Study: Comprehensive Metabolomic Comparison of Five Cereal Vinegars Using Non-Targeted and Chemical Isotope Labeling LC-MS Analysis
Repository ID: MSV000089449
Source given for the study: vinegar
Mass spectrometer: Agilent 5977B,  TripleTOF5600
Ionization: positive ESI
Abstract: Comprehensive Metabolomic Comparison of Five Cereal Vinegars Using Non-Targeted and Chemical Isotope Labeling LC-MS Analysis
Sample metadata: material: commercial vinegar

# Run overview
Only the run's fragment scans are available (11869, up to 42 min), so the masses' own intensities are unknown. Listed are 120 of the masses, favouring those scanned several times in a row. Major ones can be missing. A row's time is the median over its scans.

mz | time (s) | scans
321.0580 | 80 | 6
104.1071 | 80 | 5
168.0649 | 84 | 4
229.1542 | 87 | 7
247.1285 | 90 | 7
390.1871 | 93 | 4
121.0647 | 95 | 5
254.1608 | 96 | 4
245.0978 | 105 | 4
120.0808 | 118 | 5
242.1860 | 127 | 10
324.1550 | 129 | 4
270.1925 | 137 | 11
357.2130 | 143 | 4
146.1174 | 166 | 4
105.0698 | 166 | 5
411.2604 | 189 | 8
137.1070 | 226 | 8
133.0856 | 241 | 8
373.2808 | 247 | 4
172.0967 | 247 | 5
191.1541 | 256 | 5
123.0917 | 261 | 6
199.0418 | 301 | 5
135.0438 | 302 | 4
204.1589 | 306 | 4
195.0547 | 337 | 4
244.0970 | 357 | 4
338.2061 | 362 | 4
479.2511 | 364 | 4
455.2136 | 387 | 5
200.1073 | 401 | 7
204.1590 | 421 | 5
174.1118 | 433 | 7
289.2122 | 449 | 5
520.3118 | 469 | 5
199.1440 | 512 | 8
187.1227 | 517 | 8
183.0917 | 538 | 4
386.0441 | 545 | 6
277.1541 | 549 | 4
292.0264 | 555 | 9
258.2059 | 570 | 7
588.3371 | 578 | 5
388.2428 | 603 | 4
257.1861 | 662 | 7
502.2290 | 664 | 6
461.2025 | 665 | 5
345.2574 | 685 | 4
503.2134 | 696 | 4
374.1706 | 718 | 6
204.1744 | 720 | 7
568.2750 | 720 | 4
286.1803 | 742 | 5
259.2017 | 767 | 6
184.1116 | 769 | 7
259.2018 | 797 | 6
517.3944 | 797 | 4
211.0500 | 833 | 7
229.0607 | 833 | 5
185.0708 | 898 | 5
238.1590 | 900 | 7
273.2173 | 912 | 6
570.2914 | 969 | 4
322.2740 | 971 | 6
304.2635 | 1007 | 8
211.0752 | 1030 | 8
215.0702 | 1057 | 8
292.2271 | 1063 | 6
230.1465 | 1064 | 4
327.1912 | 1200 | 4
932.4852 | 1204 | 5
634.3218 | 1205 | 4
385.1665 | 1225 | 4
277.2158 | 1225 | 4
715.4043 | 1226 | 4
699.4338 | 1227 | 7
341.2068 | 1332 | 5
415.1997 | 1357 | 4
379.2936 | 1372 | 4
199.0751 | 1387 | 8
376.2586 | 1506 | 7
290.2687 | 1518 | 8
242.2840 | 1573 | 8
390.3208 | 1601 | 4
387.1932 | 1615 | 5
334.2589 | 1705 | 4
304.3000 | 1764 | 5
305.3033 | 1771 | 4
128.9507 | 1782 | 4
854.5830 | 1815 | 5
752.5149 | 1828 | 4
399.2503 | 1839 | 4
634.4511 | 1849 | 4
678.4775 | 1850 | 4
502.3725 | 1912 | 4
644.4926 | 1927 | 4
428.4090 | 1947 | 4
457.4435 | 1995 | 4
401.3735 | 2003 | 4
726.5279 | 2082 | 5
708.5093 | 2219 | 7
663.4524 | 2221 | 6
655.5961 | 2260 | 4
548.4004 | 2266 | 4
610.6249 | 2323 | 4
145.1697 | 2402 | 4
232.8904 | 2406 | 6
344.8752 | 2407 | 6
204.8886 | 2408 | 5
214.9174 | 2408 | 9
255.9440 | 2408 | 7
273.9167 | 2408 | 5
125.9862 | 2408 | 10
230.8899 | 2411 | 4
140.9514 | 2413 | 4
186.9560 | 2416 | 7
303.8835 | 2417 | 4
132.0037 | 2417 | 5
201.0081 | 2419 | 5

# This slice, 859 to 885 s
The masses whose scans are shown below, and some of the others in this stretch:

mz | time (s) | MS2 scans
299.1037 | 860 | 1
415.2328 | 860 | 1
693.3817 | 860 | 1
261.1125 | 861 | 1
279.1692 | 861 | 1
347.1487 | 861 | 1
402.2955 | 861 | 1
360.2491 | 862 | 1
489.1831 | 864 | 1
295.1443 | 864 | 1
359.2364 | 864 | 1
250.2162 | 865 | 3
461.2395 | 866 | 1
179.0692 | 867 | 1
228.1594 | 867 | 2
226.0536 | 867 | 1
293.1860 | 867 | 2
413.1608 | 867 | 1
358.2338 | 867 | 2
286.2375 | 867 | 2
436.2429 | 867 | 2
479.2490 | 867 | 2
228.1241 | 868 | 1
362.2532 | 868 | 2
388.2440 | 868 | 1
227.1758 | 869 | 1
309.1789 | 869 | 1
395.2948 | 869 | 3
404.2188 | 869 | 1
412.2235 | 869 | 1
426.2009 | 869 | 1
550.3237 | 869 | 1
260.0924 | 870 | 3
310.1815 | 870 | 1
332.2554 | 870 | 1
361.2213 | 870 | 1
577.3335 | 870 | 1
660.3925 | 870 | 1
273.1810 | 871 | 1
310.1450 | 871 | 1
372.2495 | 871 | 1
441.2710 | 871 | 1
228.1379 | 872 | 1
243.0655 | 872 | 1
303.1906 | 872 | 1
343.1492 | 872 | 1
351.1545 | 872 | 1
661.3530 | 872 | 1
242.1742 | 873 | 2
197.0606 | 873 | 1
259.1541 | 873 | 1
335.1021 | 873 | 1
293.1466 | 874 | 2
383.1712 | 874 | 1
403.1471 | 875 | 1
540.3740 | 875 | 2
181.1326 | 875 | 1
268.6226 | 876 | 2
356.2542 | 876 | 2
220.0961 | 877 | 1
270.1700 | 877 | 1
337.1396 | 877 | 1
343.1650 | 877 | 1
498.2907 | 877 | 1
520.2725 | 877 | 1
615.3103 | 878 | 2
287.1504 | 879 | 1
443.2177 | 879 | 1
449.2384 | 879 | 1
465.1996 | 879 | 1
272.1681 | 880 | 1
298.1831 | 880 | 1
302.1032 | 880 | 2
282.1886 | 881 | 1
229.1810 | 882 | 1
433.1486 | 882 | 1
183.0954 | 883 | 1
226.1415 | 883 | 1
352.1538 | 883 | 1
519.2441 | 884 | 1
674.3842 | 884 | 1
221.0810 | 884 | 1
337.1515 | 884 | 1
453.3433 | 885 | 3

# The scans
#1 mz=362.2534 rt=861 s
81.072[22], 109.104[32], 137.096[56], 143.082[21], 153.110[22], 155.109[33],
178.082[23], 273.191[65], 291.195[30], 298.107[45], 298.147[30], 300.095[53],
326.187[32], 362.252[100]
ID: Tentative composition C18H36NO6+. This spectrum alone may not be enough to confirm it. Some main peaks are unassigned, so the spectrum may be mixed.

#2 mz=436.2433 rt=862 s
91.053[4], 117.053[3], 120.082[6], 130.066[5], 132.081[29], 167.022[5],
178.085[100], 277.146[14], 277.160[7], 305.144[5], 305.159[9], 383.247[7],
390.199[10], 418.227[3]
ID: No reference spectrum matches. No confident formula. Fragments with one fitting formula: 132.081 C9H10N+, 120.082 C8H10N+.

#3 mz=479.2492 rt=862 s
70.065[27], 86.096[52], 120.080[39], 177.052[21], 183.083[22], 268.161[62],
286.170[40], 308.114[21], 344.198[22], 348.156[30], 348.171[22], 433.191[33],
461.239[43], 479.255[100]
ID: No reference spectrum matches. No confident formula. Precursor loses H2O to 461.239. Fragments with one fitting formula: 86.096 C5H12N+, 70.065 C4H8N+.

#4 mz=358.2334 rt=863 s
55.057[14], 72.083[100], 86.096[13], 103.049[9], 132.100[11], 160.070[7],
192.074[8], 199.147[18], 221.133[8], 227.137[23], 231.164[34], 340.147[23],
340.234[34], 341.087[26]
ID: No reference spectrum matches. No confident formula. Fragments with one fitting formula: 86.096 C5H12N+.

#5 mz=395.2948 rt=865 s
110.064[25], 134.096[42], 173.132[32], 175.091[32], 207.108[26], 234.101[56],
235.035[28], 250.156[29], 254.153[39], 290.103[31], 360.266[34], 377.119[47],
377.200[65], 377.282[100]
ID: Tentative composition C27H39O2+.

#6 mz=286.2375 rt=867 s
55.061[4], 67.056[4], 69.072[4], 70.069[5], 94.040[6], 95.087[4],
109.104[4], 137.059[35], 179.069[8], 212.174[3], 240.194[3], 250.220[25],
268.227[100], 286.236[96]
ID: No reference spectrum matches. Formula candidates: C16H32NO3+ 0.90. If right, neutral C16H31NO3, [M+H]+. If C16H32NO3+: peaks explained: 268.227 C16H30NO2+, 137.059 C8H9O2+. Precursor loses H2O to 268.227.

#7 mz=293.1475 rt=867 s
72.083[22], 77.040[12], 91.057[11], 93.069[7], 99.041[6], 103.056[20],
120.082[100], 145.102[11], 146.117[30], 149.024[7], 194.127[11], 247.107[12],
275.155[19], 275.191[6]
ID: Likely formula C13H22N2O4 ([M+Na]+, ion C13H22N2NaO4+). Class: Carboxylic acids and derivatives. Another ion of the same compound would help confirm this.
Peak formulas, by exact mass: 93.069 C7H9+ | 99.041 C3H8NaO2+ | 120.082 C8H10N+ | 145.102 C11H13+ | 146.117 C7H16NO2+ | 149.024 C8H5O3+ | 247.107 C11H16N2NaO3+ loss of C2H6O

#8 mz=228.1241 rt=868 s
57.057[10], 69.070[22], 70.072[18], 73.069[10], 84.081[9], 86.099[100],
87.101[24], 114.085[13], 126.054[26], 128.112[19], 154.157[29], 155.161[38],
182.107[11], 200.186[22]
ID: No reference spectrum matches. No confident formula. Fragments with one fitting formula: 84.081 C5H10N+, 69.070 C5H9+.

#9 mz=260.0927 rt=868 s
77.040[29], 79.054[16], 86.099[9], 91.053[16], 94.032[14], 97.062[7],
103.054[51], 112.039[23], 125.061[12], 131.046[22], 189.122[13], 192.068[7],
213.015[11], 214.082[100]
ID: The ion is C14H14NO4+. This scan alone may not settle the call. Some main peaks are unassigned, so the spectrum may be mixed.

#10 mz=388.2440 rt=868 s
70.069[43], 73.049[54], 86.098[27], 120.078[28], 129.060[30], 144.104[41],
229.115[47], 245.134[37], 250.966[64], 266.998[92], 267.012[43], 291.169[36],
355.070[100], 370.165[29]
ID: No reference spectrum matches. No confident formula. Fragments with one fitting formula: 86.098 C5H12N+.

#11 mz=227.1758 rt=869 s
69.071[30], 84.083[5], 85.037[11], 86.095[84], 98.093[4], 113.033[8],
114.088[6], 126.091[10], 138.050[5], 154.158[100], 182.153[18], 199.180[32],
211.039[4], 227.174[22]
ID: Likely formula C12H22N2O2 ([M+H]+, ion C12H23N2O2+). Class: Carboxylic acids and derivatives. This scan alone may not settle the call.
Peak formulas, by exact mass: 69.071 C5H9+ | 126.091 C7H12NO+ | 154.158 C10H20N+ loss of C2H3NO2 | 182.153 C11H20NO+ loss of CH3NO | 199.180 C11H23N2O+ loss of CO | 227.174 C12H23N2O2+ precursor
Structure candidates, most likely first: Cyclo(L-leucyl-leucyl), CC(C)CC1NC(=O)C(CC(C)C)NC1=O as [M+H]+ (0.21) | Cyclo-(Leu-Ile), CCC(C)C1N=C(O)C(CC(C)C)N=C1O as [M+H]+ (0.17) | cyclo(L-isoleucyl-isoleucyl), CCC(C)C1NC(=O)C(C(C)CC)NC1=O as [M+H]+ (0.10) | Leucylleucine, CC(C)CC(N)C(=O)NC(CC(C)C)C(=O)O as [M+H-H2O]+ (0.07) | none of these (0.45)

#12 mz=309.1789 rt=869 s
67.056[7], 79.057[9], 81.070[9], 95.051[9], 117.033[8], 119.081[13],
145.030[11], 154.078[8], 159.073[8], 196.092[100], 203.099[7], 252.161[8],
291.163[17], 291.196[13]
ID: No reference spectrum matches. No confident formula. Fragments with one fitting formula: 119.081 C4H11N2O2+, 81.070 C6H9+.

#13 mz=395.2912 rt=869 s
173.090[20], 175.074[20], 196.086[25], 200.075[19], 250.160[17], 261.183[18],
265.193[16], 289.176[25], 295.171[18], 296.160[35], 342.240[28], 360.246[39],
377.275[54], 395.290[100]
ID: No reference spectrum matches. No confident formula.

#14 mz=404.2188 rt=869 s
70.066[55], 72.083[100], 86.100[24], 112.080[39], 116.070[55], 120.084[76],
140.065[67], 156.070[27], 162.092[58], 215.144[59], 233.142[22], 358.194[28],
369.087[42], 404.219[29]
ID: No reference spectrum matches. No confident formula. Fragments with one fitting formula: 116.070 C5H10NO2+, 70.066 C4H8N+.

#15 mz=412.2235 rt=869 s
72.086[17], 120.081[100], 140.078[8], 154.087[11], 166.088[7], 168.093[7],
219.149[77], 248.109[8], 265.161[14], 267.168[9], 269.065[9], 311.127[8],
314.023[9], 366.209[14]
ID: Likely formula C23H29N3O4 ([M+H]+, ion C23H30N3O4+).
Peak formulas, by exact mass: 120.081 C8H10N+ | 154.087 C8H12NO2+ | 219.149 C13H19N2O+ | 248.109 C17H14NO+
Structure candidates for C23H29N3O4 [M+H]+, most likely first: Val-Phe-Phe, CC(C)C(N)C(=O)NC(Cc1ccccc1)C(=O)NC(Cc1ccccc1)C(=O)O (0.22) | Phe-Val-Phe, CC(C)C(NC(=O)C(N)Cc1ccccc1)C(=O)NC(Cc1ccccc1)C(=O)O (0.07) | none of these (0.71)

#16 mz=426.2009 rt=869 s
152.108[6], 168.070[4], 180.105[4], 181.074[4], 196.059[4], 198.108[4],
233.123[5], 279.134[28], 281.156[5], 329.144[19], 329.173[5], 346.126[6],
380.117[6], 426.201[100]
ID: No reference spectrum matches. No confident formula. Fragments with one fitting formula: 152.108 C9H14NO+.

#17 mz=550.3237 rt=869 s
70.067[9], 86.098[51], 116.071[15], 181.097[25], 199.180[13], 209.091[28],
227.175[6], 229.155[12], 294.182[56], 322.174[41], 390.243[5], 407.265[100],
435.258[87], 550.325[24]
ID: Likely formula C27H43N5O7 ([M+H]+, ion C27H44N5O7+). Class: Polypeptides.
Peak formulas, by exact mass: 86.098 C5H12N+ | 116.071 C5H10NO2+ | 181.097 C9H13N2O2+ | 199.180 C11H23N2O+ | 209.091 C10H13N2O3+ | 227.175 C12H23N2O2+ | 229.155 C11H21N2O3+ | 294.182 C15H24N3O3+ | 407.265 C21H35N4O4+ | 435.258 C22H35N4O5+ | 550.325 C27H44N5O7+ precursor
Structure candidates for C27H43N5O7 [M+H]+, most likely first: CCC(C)C(NC(=O)C1CCCN1C(=O)C1CCC(=O)N1)C(=O)NC(C(=O)N1CCCC1C(=O)O)C(C)CC (in silico) (0.11) | none of these (0.89)

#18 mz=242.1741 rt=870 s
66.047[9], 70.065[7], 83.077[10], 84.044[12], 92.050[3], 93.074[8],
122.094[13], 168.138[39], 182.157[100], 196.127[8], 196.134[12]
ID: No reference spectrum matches. No confident formula. Precursor loses C2H6O to 196.134. Fragments with one fitting formula: 84.044 C4H6NO+, 70.065 C4H8N+.

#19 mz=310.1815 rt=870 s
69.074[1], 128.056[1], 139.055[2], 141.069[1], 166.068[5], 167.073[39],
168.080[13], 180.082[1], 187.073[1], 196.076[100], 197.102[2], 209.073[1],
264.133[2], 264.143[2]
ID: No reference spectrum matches. Formula candidates: C20H24NO2+ 0.55. If C20H24NO2+: assigned product ions: 196.076 C13H10NO+, 168.080 C12H10N+.

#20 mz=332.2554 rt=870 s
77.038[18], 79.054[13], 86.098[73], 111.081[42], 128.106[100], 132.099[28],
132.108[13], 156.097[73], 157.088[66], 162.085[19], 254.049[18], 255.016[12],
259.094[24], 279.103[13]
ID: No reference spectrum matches. No confident formula. Fragments with one fitting formula: 111.081 C7H11O+, 77.038 C6H5+.

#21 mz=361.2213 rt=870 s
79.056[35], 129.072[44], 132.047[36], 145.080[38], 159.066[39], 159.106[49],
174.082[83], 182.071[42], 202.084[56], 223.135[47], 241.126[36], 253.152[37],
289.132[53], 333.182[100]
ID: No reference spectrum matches. No confident formula.

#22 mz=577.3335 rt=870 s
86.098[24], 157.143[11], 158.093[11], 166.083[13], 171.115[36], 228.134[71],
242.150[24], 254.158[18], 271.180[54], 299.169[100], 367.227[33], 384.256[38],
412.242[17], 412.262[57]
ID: Likely formula C28H44N6O7 ([M+H]+, ion C28H45N6O7+).
Peak formulas, by exact mass: 158.093 C6H12N3O2+ | 166.083 C4H12N3O4+ | 228.134 C10H18N3O3+ | 242.150 C11H20N3O3+ | 271.180 C17H23N2O+ | 412.242 C20H34N3O6+

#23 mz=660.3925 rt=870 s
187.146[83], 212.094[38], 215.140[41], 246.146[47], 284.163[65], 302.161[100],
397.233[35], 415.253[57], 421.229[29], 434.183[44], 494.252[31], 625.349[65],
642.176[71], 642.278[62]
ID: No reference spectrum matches. No confident formula.

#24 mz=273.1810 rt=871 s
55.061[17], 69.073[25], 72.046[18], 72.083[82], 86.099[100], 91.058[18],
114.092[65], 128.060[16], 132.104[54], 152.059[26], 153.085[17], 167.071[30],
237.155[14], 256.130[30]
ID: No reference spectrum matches. No confident formula. Fragments with one fitting formula: 72.046 C3H6NO+.

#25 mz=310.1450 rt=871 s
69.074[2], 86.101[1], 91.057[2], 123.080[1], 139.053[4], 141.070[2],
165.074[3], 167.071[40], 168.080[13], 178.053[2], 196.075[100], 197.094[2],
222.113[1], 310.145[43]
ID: The ion is C19H20NO3+.
Peak formulas, by exact mass: 167.071 C9H11O3+ | 168.080 C12H10N+ | 196.075 C13H10NO+ | 310.145 C19H20NO3+ precursor

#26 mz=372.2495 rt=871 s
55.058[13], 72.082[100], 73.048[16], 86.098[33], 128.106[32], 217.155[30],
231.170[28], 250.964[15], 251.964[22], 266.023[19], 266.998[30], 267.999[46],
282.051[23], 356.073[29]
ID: Likely formula C18H33N3O5 ([M+H]+, ion C18H34N3O5+). Some main peaks are unassigned, so the spectrum may be mixed.

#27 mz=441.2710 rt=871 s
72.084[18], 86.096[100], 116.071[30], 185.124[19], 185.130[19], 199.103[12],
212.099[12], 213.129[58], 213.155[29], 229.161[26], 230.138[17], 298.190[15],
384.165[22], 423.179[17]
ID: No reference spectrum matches. No confident formula. Fragments with one fitting formula: 116.071 C5H10NO2+, 86.096 C5H12N+.

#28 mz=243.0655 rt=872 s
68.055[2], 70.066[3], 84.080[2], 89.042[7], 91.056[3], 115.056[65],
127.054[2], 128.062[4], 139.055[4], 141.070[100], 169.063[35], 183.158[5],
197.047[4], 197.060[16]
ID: Tentative composition C14H11O4+. Another ion of the same compound would help confirm this.
Peak formulas, by exact mass: 141.070 C11H9+ | 197.060 C13H9O2+ loss of CH2O2

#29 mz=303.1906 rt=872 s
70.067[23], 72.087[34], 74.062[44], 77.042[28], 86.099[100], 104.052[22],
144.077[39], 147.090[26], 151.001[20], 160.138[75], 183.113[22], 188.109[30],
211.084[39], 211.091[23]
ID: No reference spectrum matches. No confident formula.

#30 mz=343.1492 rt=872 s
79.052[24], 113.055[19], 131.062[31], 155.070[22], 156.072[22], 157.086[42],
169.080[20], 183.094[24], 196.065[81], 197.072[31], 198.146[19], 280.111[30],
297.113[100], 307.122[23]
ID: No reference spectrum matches. No confident formula.

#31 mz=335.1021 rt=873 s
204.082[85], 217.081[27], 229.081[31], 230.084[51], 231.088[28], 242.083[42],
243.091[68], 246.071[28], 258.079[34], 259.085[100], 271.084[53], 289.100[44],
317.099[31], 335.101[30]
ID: Likely formula C19H14N2O4 ([M+H]+, ion C19H15N2O4+).

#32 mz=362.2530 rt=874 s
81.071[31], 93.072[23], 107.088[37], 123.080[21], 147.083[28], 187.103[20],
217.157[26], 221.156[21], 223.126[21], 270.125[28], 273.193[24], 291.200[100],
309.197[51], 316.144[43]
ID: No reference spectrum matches. No confident formula.

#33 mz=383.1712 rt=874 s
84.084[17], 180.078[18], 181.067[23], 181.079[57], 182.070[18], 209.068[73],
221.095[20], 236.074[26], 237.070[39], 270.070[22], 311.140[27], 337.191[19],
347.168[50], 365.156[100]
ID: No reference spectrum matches. No confident formula.

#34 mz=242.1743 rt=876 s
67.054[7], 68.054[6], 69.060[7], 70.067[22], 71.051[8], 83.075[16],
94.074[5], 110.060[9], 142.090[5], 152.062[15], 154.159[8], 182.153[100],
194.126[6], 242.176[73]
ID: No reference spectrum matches. Formula candidates: C13H24NO3+ 0.15. Precursor loses C2H4O2 to 182.153. Fragments with one fitting formula: 154.159 C10H20N+, 67.054 C5H7+.

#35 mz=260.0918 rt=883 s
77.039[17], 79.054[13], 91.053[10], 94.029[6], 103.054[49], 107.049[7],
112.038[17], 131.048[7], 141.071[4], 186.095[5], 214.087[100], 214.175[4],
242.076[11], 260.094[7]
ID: Tentative composition C14H14NO4+. Another ion of the same compound would help confirm this.
Peak formulas, by exact mass: 77.039 C6H5+ | 79.054 C6H7+ | 94.029 C5H4NO+ | 103.054 C8H7+ | 107.049 C7H7O+ | 214.087 C13H12NO2+ loss of CH2O2 | 260.094 C14H14NO4+ precursor

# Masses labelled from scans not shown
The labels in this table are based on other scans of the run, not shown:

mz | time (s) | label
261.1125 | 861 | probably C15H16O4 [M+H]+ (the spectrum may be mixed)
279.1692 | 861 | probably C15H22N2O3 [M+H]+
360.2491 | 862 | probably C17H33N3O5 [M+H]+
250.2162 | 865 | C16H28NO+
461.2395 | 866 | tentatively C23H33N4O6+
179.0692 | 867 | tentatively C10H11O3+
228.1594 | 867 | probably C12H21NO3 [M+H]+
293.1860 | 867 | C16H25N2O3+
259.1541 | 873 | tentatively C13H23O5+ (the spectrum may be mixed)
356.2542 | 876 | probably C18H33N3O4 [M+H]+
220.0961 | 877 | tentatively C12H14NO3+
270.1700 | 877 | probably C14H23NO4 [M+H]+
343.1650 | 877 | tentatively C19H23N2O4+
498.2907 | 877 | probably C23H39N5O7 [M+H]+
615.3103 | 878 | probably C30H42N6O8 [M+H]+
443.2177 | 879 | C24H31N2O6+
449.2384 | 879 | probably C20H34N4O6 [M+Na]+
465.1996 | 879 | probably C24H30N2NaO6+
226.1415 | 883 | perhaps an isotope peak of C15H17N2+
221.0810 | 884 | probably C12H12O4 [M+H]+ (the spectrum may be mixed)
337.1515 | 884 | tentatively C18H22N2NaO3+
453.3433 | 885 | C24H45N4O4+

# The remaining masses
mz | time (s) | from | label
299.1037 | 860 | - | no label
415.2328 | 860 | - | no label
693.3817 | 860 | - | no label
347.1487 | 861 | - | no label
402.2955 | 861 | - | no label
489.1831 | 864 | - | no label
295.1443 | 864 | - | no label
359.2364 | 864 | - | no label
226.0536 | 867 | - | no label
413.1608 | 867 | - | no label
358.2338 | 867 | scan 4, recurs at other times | no label (perhaps background, or a peak's tail)
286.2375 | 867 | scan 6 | no label
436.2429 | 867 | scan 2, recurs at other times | no label (perhaps background, or a peak's tail)
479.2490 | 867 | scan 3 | no label
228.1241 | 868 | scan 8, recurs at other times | no label (perhaps background, or a peak's tail)
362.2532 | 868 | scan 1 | tentatively C18H36NO6+ (the spectrum may be mixed)
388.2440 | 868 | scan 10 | no label
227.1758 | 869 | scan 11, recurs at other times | probably C12H22N2O2 [M+H]+ (perhaps background, or a peak's tail)
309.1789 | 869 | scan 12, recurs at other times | no label (perhaps background, or a peak's tail)
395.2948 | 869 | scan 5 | tentatively C27H39O2+
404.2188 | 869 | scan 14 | no label
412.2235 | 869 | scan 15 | probably C23H29N3O4 [M+H]+
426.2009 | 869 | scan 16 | no label
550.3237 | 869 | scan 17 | probably C27H43N5O7 [M+H]+
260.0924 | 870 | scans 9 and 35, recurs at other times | probably C14H14NO4+ (the spectrum may be mixed) (perhaps background, or a peak's tail)
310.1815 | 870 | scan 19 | no label
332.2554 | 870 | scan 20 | no label
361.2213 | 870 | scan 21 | no label
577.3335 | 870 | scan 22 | probably C28H44N6O7 [M+H]+
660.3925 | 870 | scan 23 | no label
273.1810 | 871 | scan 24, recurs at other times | no label (perhaps background, or a peak's tail)
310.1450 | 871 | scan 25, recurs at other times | C19H20NO3+ (perhaps background, or a peak's tail)
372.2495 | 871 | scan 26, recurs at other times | probably C18H33N3O5 [M+H]+ (the spectrum may be mixed) (perhaps background, or a peak's tail)
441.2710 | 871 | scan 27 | no label
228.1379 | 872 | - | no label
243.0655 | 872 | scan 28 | tentatively C14H11O4+
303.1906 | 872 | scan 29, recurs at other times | no label (perhaps background, or a peak's tail)
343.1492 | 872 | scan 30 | no label
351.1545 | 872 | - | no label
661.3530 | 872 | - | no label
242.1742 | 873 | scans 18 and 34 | no label
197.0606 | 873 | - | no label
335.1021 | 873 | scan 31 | probably C19H14N2O4 [M+H]+
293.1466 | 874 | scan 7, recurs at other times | probably C13H22N2O4 [M+Na]+ (perhaps background, or a peak's tail)
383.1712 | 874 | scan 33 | no label
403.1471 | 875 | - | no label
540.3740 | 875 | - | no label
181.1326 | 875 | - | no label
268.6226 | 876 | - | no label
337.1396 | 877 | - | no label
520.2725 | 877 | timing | probably [M+Na]+ of the molecule that gives 498.2907 (C23H39N5O7)
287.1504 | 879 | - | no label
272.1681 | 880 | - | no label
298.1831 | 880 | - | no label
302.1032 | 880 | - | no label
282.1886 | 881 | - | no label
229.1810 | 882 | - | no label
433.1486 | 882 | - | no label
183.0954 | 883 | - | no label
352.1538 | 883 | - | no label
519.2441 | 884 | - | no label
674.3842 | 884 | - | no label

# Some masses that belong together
- At 877 s, 2 masses probably come from one molecule, C23H39N5O7: 498.2907 [M+H]+ and 520.2725 [M+Na]+.